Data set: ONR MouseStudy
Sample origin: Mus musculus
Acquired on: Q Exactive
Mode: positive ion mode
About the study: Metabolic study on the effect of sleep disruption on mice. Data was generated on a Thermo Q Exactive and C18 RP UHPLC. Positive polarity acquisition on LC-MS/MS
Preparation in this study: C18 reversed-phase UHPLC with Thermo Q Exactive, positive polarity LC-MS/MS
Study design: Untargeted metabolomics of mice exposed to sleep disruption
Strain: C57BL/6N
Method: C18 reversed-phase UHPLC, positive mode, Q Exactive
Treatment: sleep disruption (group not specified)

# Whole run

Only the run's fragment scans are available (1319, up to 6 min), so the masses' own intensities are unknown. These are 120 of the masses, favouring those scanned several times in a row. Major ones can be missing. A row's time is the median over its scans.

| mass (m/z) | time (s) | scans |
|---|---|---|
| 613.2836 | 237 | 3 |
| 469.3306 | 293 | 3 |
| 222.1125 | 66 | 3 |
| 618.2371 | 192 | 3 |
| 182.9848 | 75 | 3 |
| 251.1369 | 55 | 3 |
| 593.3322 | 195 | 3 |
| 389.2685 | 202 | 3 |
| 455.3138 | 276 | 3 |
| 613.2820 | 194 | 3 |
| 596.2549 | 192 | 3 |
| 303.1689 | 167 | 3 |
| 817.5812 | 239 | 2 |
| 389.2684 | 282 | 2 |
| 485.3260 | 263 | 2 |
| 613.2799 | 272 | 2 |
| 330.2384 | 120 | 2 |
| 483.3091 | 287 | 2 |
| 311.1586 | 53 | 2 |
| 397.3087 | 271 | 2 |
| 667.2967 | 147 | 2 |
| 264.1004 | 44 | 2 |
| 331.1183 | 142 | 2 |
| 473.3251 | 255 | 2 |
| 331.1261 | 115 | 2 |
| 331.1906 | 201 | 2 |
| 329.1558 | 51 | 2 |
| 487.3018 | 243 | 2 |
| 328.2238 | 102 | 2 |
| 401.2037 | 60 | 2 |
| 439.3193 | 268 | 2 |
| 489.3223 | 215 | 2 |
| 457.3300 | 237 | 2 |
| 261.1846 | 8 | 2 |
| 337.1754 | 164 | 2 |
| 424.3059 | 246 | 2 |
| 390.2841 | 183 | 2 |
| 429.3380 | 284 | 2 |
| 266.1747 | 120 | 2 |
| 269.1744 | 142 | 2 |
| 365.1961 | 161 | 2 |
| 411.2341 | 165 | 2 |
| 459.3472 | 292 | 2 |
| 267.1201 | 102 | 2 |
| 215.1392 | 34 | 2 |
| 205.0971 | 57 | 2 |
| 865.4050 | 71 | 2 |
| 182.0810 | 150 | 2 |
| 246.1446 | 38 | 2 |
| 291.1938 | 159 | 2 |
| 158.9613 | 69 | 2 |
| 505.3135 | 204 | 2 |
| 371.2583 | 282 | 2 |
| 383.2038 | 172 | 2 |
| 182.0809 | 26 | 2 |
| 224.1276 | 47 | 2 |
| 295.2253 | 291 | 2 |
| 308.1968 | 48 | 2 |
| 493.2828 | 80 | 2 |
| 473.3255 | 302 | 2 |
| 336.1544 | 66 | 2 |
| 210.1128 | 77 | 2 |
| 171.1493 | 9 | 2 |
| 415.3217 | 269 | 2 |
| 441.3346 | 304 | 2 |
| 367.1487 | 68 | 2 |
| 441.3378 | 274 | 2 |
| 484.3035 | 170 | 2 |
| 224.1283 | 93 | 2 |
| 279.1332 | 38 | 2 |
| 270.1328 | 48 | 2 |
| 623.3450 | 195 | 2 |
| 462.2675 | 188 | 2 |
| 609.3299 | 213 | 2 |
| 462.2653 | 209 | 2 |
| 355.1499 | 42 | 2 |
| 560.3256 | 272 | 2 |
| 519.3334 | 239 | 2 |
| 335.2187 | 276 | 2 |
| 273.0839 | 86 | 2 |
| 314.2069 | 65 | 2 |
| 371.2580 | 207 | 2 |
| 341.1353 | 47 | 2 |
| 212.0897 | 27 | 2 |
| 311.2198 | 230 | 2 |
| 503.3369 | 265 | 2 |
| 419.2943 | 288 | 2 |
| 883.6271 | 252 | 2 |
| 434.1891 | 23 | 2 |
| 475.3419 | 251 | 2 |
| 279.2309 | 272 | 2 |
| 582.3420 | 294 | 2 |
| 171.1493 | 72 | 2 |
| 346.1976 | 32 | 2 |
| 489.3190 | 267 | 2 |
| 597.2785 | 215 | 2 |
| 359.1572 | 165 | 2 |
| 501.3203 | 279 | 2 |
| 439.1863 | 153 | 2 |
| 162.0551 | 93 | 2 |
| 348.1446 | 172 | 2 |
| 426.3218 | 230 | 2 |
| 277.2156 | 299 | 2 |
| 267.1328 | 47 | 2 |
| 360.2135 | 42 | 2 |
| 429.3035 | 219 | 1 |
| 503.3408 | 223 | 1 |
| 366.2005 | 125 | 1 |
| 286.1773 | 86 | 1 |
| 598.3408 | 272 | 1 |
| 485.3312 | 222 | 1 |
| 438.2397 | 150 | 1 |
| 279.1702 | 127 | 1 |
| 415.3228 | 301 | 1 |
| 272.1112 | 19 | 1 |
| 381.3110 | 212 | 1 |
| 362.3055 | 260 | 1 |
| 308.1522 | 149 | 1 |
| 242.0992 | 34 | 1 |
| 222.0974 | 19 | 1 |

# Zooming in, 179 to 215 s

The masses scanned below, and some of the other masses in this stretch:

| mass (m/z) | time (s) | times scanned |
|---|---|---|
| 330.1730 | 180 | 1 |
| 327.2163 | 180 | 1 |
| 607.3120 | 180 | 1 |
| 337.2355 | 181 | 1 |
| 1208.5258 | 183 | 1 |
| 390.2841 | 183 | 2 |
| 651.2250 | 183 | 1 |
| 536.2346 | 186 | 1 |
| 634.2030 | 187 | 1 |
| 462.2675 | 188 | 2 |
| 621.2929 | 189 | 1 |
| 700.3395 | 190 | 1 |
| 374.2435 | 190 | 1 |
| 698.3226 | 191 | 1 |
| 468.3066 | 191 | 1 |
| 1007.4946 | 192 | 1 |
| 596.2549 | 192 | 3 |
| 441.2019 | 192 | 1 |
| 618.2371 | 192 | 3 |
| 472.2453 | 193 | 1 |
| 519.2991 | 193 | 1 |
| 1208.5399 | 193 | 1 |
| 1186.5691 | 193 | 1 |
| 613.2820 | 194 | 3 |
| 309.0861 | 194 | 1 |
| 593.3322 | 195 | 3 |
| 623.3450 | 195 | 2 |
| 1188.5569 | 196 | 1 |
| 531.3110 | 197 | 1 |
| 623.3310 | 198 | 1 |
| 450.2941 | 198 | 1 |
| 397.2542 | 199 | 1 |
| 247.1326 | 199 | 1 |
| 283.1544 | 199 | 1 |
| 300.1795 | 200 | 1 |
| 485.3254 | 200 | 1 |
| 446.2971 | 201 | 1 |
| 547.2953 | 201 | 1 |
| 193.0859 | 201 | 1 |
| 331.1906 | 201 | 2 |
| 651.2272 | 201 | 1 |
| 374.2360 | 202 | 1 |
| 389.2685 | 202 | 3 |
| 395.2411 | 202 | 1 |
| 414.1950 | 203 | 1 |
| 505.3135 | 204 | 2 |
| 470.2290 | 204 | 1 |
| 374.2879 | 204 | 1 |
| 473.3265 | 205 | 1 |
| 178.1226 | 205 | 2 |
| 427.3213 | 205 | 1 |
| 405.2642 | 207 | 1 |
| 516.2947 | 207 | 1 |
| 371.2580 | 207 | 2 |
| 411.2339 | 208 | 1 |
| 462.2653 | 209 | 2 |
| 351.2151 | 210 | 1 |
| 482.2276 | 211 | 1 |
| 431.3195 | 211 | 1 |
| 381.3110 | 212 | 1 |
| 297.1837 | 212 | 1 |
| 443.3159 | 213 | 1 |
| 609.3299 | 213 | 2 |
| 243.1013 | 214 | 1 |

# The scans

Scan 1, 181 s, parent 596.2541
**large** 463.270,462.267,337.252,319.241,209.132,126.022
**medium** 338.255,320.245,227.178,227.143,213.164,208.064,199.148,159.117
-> Tentatively 3-Sulfocholyltaurine, CC(CCC(=O)NCCS(=O)(=O)O)C1CCC2C3C(O)CC4CC(OS(=O)(=O)O)CCC4(C)C3CC(O)C12C or a related isomer (C26H45NO10S2, [M+H]+). (p = 0.52).
Ranked candidates for C26H45NO10S2 [M+H]+: 3-Sulfocholyltaurine, CC(CCC(=O)NCCS(=O)(=O)O)C1CCC2C3C(O)CC4CC(OS(=O)(=O)O)CCC4(C)C3CC(O)C12C, p=0.40 | CC(CCC(=O)NCCS(=O)(=O)O)C1CCC2C3C(OS(=O)(=O)O)CC4CC(O)CCC4(C)C3CC(O)C12C, p=0.13 | CC(CCC(=O)NCCS(=O)(=O)O)C1CCC2C3C(OS(=O)(=O)O)C(O)C4CC(O)CCC4(C)C3CCC12C, p=0.06 | something else, p=0.41

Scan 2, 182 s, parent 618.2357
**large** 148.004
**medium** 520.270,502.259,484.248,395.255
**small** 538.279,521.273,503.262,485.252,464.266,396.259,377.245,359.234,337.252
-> Comes out with scan 1, and the two masses fit one molecule, C26H45NO10S2, as [M+H]+ there and [M+Na]+ here. Tentatively 3-Sulfocholyltaurine, CC(CCC(=O)NCCS(=O)(=O)O)C1CCC2C3C(O)CC4CC(OS(=O)(=O)O)CCC4(C)C3CC(O)C12C or a related isomer (C26H45NO10S2, [M+Na]+). (p = 0.52).
Ranked candidates for C26H45NO10S2 [M+Na]+: 3-Sulfocholyltaurine, CC(CCC(=O)NCCS(=O)(=O)O)C1CCC2C3C(O)CC4CC(OS(=O)(=O)O)CCC4(C)C3CC(O)C12C, p=0.14 | CC(CCC(=O)NCCS(=O)(=O)O)C1CCC2C3C(OS(=O)(=O)O)CC4CC(O)CCC4(C)C3CC(O)C12C, p=0.09 | CC(CCC(=O)NCCS(=O)(=O)O)C1CCC2C3C(OS(=O)(=O)O)C(O)C4CC(O)CCC4(C)C3CCC12C, p=0.07 | something else, p=0.70

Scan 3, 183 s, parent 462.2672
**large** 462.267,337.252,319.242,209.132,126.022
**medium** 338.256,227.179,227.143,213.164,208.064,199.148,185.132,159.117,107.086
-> Best ion formula, uncertain: C26H40NO4S+. (p = 0.64)

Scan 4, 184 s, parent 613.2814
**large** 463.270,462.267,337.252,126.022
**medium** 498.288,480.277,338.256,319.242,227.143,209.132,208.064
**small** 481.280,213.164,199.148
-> Elutes with scan 1, and the two masses fit one molecule, C26H45NO10S2, as [M+H]+ there and [M+NH4]+ here. Tentatively 3-Sulfocholyltaurine, CC(CCC(=O)NCCS(=O)(=O)O)C1CCC2C3C(O)CC4CC(OS(=O)(=O)O)CCC4(C)C3CC(O)C12C or a related isomer (C26H45NO10S2, [M+NH4]+). (p = 0.52).
Ranked candidates for C26H45NO10S2 [M+NH4]+: 3-Sulfocholyltaurine, CC(CCC(=O)NCCS(=O)(=O)O)C1CCC2C3C(O)CC4CC(OS(=O)(=O)O)CCC4(C)C3CC(O)C12C, p=0.28 | CC(CCC(=O)NCCS(=O)(=O)O)C1CCC2C3C(OS(=O)(=O)O)CC4CC(O)CCC4(C)C3CC(O)C12C, p=0.14 | CC(CCC(=O)NCCS(=O)(=O)O)C1CCC2C3C(O)CC4CC(O)CCC4(C)C3CC(OS(=O)(=O)O)C12C (in silico), p=0.03 | something else, p=0.55

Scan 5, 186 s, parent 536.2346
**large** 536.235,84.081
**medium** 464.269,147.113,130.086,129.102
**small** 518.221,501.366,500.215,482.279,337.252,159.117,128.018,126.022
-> Neutral losses: 2 H2O to 500.215. Small ions: 159.117 C12H15+, 84.081 C5H10N+.

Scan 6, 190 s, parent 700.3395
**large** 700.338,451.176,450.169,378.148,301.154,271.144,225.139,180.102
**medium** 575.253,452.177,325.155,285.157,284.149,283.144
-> Unassigned.

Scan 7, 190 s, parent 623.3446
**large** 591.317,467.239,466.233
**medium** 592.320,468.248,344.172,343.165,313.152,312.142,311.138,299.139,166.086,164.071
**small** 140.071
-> Best ion formula, uncertain: C34H47N4O7+. (p = 0.66)

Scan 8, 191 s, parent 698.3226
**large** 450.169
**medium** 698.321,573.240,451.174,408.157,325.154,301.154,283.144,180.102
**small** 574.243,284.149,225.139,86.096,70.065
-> Ion C35H48N5O8S+, likely [M+H]+ of C35H47N5O8S; structure open. (p = 0.84) Class: Tetrapyrroles and derivatives.

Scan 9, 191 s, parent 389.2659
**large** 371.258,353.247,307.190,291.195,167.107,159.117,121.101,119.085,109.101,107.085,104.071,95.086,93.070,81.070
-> Small ions: 159.117 C12H15+, 107.085 C8H11+, 104.071 C4H10NO2+, 95.086 C7H11+, 81.070 C6H9+.

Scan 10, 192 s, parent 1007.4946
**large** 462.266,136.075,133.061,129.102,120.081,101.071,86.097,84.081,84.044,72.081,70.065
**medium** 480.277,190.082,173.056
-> Best ion formula, uncertain: C47H67N12O13+. (p = 0.53)

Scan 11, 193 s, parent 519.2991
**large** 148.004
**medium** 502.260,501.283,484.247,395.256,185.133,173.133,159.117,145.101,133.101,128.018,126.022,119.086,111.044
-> Small ions: 173.133 C13H17+, 159.117 C12H15+, 145.101 C11H13+, 119.086 C9H11+.

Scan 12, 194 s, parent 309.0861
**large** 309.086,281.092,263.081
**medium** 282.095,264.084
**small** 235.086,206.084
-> Peaks explained: 281.092 C16H13N2O3+, 263.081 C16H11N2O2+. Likely Flazin, O=C(O)c1cc2c([nH]c3ccccc32)c(-c2ccc(CO)o2)n1 (C17H12N2O4, [M+H]+). (p = 0.75).
Ranked candidates for C17H12N2O4 [M+H]+: Flazin, O=C(O)c1cc2c([nH]c3ccccc32)c(-c2ccc(CO)o2)n1, p=0.75 | something else, p=0.25

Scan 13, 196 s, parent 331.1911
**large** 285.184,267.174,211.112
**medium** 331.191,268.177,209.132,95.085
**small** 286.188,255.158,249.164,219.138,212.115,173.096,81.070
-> Peaks explained: 267.174 C19H23O+, 211.112 C15H15O+. Composition C20H27O4+; not identified further. (p = 1.00) Class: Prenol lipids.

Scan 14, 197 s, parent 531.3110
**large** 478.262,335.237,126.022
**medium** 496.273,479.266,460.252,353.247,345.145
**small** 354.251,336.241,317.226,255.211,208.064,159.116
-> Best ion formula, uncertain: C26H47N2O7S+. (p = 0.67).
Ranked candidates for C26H43NO7S [M+NH4]+: CC(CCC(=O)NCCS(=O)(=O)O)C1CCC2C3C(=O)C(O)C4CC(O)CCC4(C)C3CCC12C (in silico), p=0.14 | something else, p=0.86

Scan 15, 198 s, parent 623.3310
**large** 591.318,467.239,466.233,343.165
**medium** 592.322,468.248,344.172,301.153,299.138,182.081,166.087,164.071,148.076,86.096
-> Small ions: 86.096 C5H12N+.

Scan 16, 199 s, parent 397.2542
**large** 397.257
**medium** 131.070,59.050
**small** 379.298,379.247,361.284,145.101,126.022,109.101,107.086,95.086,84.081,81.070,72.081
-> Small ions: 131.070 C6H11O3+, 107.086 C8H11+, 95.086 C7H11+, 81.070 C6H9+, 59.050 C3H7O+.

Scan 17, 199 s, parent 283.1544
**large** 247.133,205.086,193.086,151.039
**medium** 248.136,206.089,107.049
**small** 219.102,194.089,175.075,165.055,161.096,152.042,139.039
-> Ion C15H23O5+, likely [M+H]+ of C15H22O5; structure open. (p = 0.88)

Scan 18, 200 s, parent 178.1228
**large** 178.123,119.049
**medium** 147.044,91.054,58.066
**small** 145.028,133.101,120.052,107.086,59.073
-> Assigned ions: 119.049 C8H7O+, 91.054 C7H7+, 58.066 C3H8N+. Ion C11H16NO+, likely [M]+ of C11H16NO; structure open. (p = 0.72).
Ranked candidates for C11H16NO [M]+: (2-formylphenyl)methyl-trimethylazanium, C[N+](C)(C)Cc1ccccc1C=O, p=0.31 | trimethyl(phenacyl)azanium, C[N+](C)(C)CC(=O)c1ccccc1, p=0.18 | (3-formylphenyl)methyl-trimethylazanium, C[N+](C)(C)Cc1cccc(C=O)c1, p=0.11 | something else, p=0.40

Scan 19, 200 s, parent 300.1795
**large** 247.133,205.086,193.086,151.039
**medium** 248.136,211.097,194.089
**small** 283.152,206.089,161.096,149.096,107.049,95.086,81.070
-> Comes out with scan 17, and together they fit one molecule, C15H22O5, as [M+H]+ there and [M+NH4]+ here. That would make the ion C15H26NO5+.

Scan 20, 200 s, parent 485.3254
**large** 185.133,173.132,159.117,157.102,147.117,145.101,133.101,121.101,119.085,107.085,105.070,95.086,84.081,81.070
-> Small ions: 159.117 C12H15+, 145.101 C11H13+, 119.085 C9H11+, 107.085 C8H11+, 95.086 C7H11+.

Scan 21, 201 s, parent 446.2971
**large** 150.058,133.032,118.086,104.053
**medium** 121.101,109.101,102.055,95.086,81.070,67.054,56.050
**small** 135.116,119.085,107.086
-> Small ions: 118.086 C5H12NO2+, 102.055 C4H8NO2+, 95.086 C7H11+, 81.070 C6H9+, 56.050 C3H6N+.

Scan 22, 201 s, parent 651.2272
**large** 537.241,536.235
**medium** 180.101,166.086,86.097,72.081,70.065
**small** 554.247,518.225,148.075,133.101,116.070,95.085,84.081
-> Fragments: 86.097 C5H12N+, 72.081 C4H10N+, 70.065 C4H8N+. Level 4: C25H39N4O14P | [M+H]+.

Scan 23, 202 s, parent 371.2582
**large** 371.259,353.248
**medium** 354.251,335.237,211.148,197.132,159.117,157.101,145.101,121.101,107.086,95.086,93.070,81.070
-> Composition C24H35O3+; not identified further. (p = 1.00)

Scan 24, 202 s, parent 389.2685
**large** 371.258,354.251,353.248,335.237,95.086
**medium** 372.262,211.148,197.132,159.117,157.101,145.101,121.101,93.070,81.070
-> Composition C24H37O4+; not identified further. (p = 1.00) Class: Steroids and steroid derivatives.

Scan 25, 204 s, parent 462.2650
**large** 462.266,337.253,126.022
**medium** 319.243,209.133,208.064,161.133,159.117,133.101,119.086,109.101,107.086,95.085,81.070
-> Fragments: 337.253 C24H33O+, 126.022 C2H8NO3S+. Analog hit: (((7a,12b)-7,12-dihydroxy-24-oxocholan-24-yl)amino)ethanesulfonic acid | CC(CCC(=O)NCCS(=O)(=O)O)C1CCC2C3C(O)CC4CCCCC4(C)C3CC(O)C12C | [M+H-2H2O]+ | delta -2.0157 | -H2. That gives C26H40NO4S+. The formula is firmer than the structure.

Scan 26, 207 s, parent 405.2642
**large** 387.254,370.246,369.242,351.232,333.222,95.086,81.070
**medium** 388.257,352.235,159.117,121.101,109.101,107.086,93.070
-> Composition C24H37O5+; not identified further. (p = 1.00)

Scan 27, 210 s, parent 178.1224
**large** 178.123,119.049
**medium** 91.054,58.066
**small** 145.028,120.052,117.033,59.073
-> Composition C11H16NO+; not identified further. (p = 1.00). Class: Benzene and substituted derivatives.
Ranked candidates for C11H16NO [M]+: (3-formylphenyl)methyl-trimethylazanium, C[N+](C)(C)Cc1cccc(C=O)c1, p=0.34 | (2-formylphenyl)methyl-trimethylazanium, C[N+](C)(C)Cc1ccccc1C=O, p=0.27 | trimethyl(phenacyl)azanium, C[N+](C)(C)CC(=O)c1ccccc1, p=0.16 | (4-formylphenyl)methyl-trimethylazanium, C[N+](C)(C)Cc1ccc(C=O)cc1, p=0.04 | something else, p=0.19

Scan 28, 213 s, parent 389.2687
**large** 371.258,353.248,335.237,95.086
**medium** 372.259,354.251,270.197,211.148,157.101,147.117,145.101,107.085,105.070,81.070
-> Peaks explained: 371.258 C24H35O3+, 353.248 C24H33O2+, 335.237 C24H31O+, 95.086 C7H11+. Composition C24H37O4+; not identified further. (p = 1.00)

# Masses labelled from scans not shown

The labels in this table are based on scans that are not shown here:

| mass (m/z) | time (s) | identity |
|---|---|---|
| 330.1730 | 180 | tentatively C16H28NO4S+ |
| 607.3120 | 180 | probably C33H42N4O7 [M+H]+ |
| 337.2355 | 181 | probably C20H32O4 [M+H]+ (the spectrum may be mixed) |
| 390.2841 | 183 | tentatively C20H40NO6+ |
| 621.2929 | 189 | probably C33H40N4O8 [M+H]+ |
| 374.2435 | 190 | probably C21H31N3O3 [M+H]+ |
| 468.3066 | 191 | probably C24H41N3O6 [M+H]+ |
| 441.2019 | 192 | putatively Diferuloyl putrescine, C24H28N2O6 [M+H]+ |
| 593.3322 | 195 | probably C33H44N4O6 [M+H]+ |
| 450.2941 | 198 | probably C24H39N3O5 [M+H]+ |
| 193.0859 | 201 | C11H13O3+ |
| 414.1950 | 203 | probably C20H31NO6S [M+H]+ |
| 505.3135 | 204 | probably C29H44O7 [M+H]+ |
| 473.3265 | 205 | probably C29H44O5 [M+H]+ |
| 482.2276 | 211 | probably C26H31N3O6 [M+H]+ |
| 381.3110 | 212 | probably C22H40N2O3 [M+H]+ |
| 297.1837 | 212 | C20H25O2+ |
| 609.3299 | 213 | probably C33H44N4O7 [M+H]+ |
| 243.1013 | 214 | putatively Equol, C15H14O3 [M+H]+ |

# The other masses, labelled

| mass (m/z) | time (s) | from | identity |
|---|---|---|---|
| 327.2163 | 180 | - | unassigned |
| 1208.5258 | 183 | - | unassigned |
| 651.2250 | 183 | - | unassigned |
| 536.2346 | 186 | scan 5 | unassigned |
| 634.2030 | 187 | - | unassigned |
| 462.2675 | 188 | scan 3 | tentatively C26H40NO4S+ |
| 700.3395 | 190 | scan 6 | unassigned |
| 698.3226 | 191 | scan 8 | probably C35H47N5O8S [M+H]+ |
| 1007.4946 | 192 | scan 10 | tentatively C47H67N12O13+ |
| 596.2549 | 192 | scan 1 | tentatively 3-Sulfocholyltaurine or an isomer, C26H45NO10S2 [M+H]+ |
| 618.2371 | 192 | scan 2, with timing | probably [M+Na]+ of the molecule that gives 596.2549 (tentatively 3-Sulfocholyltaurine or an isomer) |
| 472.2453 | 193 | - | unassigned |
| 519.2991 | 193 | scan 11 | unassigned |
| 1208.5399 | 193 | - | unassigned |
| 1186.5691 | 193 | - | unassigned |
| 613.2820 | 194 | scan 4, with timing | probably [M+NH4]+ of the molecule that gives 596.2549 (tentatively 3-Sulfocholyltaurine or an isomer) |
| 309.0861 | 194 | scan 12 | likely Flazin, C17H12N2O4 [M+H]+ |
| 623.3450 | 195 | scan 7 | tentatively C34H47N4O7+ |
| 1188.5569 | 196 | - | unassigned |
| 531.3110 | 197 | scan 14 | tentatively C26H47N2O7S+ |
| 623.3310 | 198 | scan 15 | unassigned |
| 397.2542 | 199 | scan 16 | unassigned |
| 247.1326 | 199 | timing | probably [M+H-2H2O]+ of the molecule that gives 283.1544 (C15H22O5) |
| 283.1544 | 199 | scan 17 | probably C15H22O5 [M+H]+ |
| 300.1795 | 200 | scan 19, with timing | probably [M+NH4]+ of the molecule that gives 283.1544 (C15H22O5) |
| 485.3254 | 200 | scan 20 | unassigned |
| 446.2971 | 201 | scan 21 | unassigned |
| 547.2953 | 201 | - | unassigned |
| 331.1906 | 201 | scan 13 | C20H27O4+ |
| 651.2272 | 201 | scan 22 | probably C25H39N4O14P [M+H]+ |
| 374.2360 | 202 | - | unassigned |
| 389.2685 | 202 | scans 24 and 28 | C24H37O4+ |
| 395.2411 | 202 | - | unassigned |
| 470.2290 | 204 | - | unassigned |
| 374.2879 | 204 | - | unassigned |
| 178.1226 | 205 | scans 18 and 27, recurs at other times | probably C11H16NO [M]+ (perhaps background, or a peak's tail) |
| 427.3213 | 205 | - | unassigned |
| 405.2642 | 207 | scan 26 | C24H37O5+ |
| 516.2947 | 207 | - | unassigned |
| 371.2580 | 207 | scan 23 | C24H35O3+ |
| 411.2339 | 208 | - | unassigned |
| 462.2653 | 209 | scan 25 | C26H40NO4S+ |
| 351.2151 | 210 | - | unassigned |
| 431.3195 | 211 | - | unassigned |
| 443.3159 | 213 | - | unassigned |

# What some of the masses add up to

- At 192 s, 3 masses probably come from one molecule, tentatively 3-Sulfocholyltaurine or an isomer (C26H45NO10S2): 596.2549 [M+H]+, 618.2371 [M+Na]+ and 613.2820 [M+NH4]+.
- At 199 s, 3 masses probably come from one molecule, C15H22O5: 283.1544 [M+H]+, 300.1795 [M+NH4]+ and 247.1326 [M+H-2H2O]+.